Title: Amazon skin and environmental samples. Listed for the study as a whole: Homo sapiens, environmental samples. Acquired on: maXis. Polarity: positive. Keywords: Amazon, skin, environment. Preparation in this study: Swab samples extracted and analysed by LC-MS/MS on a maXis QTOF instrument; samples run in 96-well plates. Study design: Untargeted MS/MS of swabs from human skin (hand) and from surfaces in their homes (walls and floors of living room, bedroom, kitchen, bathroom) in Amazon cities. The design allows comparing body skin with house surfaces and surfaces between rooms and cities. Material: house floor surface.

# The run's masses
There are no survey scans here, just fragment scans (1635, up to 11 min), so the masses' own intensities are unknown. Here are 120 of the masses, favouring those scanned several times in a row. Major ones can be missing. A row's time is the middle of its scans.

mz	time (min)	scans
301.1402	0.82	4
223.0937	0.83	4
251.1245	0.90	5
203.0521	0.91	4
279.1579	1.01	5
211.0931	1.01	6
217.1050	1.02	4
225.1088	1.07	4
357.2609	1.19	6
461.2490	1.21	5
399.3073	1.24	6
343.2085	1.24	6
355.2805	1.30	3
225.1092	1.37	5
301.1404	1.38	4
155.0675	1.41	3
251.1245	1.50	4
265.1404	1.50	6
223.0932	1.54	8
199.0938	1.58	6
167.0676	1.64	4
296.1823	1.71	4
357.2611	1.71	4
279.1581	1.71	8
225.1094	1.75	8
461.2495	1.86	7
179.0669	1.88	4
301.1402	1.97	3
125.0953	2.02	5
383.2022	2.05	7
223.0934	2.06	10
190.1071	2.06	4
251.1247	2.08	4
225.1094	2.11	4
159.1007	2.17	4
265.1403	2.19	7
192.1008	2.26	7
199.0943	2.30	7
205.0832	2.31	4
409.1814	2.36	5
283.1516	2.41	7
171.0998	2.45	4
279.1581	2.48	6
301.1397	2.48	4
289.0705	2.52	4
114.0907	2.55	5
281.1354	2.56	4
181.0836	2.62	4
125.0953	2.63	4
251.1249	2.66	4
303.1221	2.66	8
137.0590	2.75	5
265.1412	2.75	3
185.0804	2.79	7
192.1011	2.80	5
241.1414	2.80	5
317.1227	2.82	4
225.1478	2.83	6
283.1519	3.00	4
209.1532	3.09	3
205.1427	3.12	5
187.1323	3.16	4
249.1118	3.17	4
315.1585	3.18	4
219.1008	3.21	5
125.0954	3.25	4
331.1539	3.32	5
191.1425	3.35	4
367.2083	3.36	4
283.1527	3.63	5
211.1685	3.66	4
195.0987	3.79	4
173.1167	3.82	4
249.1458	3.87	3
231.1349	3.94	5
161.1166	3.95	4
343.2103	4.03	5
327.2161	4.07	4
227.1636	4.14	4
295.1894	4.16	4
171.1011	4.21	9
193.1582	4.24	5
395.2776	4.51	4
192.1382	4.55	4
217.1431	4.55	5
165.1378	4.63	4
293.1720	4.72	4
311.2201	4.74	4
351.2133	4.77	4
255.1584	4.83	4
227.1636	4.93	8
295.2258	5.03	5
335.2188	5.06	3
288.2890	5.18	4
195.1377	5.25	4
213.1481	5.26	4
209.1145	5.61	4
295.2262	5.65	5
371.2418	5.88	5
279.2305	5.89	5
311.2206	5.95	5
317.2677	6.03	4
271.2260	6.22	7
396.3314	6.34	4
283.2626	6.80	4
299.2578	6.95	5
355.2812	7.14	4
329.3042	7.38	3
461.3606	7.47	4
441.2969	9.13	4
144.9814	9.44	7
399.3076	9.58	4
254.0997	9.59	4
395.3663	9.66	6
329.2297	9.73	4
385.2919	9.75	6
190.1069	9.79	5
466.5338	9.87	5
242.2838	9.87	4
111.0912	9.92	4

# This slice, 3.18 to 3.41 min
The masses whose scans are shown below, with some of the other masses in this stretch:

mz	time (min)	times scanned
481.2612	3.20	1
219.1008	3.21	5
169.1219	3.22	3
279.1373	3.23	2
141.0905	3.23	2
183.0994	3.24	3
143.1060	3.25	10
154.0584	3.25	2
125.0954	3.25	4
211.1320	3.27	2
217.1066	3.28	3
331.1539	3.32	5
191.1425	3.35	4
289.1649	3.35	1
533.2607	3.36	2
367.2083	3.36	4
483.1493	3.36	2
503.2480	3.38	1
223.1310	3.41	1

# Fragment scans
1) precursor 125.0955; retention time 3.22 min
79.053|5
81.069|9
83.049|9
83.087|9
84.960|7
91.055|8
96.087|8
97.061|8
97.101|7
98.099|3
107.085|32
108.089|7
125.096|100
Best ion formula, uncertain: C8H13O+. A better scan would help confirm this.
Possible structures for C8H12O [M+H]+ (probability):
- 2,4-dimethylcyclohex-2-en-1-one, CC1=CC(C)CCC1=O: 8%
- 3,4-dimethylcyclohex-2-en-1-one, CC1=CC(=O)CCC1C: 5%
- other: 87%
Peak assignments:
- 81.069 C6H9+ (loss of C2H4O)
- 83.049 C5H7O+ (loss of C3H6)
- 91.055 C7H7+
- 97.101 C7H13+ (loss of CO)
- 107.085 C8H11+ (loss of H2O)
- 125.096 precursor

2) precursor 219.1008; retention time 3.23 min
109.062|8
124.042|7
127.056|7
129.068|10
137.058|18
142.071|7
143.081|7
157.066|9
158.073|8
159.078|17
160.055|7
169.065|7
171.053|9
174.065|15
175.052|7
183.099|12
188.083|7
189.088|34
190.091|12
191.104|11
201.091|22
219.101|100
Composition C13H15O3+; not identified further. A better scan would help confirm this.

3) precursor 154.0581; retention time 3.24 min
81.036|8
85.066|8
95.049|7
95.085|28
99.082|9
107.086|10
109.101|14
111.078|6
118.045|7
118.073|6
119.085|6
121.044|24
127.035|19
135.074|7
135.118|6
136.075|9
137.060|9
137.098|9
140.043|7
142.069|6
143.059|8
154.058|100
Unassigned.

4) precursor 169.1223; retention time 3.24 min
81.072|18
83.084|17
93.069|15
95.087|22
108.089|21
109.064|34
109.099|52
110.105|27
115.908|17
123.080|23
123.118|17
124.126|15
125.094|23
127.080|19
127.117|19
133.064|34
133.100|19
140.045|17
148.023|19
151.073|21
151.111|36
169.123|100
C10H17O2+; most likely C10H16O2 as [M+H]+. No structure assigned. Some main peaks are unassigned, so the spectrum may be mixed.

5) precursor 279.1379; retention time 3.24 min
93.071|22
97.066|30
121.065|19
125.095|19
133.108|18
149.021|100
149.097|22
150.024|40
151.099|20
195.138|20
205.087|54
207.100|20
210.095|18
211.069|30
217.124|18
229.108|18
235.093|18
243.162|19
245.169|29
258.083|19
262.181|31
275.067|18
Best ion formula, uncertain: C19H19O2+. A better scan would help confirm this. Some main peaks are unassigned, so the spectrum may be mixed.

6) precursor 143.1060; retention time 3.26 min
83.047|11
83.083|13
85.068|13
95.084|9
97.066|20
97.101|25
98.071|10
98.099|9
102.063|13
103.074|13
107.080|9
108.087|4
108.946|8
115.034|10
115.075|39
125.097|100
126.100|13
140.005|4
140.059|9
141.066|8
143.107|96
Best ion formula, uncertain: C8H15O2+.
Possible structures for C8H14O2 [M+H]+ (probability):
- ethyl 2-hexenoate, CCCC=CC(=O)OCC: 23%
- CCCC1CCCC(=O)O1: 4%
- other: 73%
Peak assignments:
- 97.101 C7H13+ (loss of CH2O2)
- 115.075 C6H11O2+ (loss of C2H4)
- 125.097 C8H13O+ (loss of H2O)
- 143.107 precursor

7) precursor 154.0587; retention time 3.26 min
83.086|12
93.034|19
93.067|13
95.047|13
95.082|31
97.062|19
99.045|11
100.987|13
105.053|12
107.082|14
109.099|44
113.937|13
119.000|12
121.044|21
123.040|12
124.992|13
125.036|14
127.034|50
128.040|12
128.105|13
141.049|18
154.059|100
By mass alone: 83.086 C6H11+.

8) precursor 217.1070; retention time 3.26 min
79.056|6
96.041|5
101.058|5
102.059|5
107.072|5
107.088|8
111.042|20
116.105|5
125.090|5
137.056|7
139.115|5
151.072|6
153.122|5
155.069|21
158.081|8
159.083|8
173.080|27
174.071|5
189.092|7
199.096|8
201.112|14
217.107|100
Best ion formula, uncertain: C10H17O5+.

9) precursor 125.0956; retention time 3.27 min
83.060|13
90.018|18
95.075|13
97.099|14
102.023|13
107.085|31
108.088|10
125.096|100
Best ion formula, uncertain: C8H13O+. A better scan would help confirm this.

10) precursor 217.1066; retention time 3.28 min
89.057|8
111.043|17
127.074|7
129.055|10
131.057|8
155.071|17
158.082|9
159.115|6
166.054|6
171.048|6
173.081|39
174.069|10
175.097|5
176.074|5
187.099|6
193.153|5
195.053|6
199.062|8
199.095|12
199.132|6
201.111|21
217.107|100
Best ion formula, uncertain: C9H14N4NaO+. A better scan would help confirm this.

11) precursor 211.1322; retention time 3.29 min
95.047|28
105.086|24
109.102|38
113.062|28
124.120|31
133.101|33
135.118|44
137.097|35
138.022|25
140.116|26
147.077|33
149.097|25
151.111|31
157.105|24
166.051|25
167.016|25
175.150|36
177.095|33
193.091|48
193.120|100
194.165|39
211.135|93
Precursor loses C2H4O2 to 151.111. By mass alone: 149.097 C10H13O+, 137.097 C9H13O+, 133.101 C10H13+, 109.102 C8H13+.

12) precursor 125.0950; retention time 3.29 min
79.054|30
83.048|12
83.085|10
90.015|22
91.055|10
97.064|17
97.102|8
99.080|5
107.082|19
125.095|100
Precursor loses C2H4 to 97.064, C2H2O to 83.085, C3H6 to 83.048. By mass alone: 97.102 C7H13+, 83.085 C6H11+, 79.054 C6H7+.

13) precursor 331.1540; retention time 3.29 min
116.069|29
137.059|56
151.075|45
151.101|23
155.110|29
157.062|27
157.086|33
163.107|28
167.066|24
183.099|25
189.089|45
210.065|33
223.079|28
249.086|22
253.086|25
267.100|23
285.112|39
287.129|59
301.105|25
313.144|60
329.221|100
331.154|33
C19H23O5+; most likely C19H22O5 as [M+H]+. No structure assigned.

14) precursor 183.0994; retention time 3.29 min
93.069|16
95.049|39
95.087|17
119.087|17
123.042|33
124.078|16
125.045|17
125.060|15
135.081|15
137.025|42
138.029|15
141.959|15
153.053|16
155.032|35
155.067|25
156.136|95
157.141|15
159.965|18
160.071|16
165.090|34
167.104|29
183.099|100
Best ion formula, uncertain: C6H11N6O+. A better scan would help confirm this.

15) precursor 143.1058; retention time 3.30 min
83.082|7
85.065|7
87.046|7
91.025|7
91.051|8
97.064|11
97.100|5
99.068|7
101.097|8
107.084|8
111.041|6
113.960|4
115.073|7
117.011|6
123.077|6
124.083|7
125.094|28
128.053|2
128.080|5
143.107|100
Best ion formula, uncertain: C8H15O2+. A better scan would help confirm this.

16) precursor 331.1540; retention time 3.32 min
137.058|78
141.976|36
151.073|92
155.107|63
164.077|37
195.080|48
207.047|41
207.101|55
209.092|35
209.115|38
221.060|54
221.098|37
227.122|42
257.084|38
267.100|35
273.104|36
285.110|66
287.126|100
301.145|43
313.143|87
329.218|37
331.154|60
C19H23O5+; most likely C19H22O5 as [M+H]+. No structure assigned.

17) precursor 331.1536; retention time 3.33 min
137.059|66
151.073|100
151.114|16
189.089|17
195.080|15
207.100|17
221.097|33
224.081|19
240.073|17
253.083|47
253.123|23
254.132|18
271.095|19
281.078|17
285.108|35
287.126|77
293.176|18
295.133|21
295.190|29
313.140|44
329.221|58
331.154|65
C19H23O5+; most likely C19H22O5 as [M+H]+. No structure assigned.

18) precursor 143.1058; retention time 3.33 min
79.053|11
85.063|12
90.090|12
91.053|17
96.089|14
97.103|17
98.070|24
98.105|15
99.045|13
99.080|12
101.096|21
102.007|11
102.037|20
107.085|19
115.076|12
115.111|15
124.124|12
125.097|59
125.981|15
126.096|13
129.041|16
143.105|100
Composition C8H15O2+; not identified further. A better scan would help confirm this.

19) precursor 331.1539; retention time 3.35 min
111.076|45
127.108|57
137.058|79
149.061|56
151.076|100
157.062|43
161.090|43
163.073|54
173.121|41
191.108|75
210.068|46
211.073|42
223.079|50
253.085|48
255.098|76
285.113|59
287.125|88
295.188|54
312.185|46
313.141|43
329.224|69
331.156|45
C19H23O5+; most likely C19H22O5 as [M+H]+. No structure assigned. Some main peaks are unassigned, so the spectrum may be mixed.

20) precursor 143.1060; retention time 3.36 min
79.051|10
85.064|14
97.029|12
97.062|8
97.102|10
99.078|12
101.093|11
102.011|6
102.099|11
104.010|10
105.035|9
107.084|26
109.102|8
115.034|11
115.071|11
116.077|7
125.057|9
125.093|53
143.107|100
Composition C8H15O2+; not identified further. A better scan would help confirm this.

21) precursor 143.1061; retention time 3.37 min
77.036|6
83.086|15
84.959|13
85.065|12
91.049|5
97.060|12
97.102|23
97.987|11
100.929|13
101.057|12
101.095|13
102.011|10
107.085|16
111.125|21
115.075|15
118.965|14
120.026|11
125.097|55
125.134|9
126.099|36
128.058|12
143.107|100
Best ion formula, uncertain: C8H15O2+.

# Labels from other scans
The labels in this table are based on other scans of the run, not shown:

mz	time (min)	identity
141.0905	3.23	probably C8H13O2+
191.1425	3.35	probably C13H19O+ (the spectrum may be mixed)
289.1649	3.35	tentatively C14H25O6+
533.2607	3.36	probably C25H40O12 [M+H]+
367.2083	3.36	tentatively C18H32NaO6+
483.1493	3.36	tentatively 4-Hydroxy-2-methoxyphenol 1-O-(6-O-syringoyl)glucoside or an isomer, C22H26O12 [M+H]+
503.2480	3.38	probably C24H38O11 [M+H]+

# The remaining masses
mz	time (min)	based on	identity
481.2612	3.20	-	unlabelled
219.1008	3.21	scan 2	probably C13H15O3+
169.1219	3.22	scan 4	probably C10H16O2 [M+H]+ (the spectrum may be mixed)
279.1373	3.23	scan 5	tentatively C19H19O2+ (the spectrum may be mixed)
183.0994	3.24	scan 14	tentatively C6H11N6O+
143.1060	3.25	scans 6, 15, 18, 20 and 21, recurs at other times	tentatively C8H15O2+ (perhaps background, or a peak's tail)
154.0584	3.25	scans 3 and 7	unlabelled
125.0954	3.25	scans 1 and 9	tentatively C8H13O+
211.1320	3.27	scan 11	unlabelled
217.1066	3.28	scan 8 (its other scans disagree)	tentatively C10H17O5+
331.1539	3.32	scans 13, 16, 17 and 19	probably C19H22O5 [M+H]+
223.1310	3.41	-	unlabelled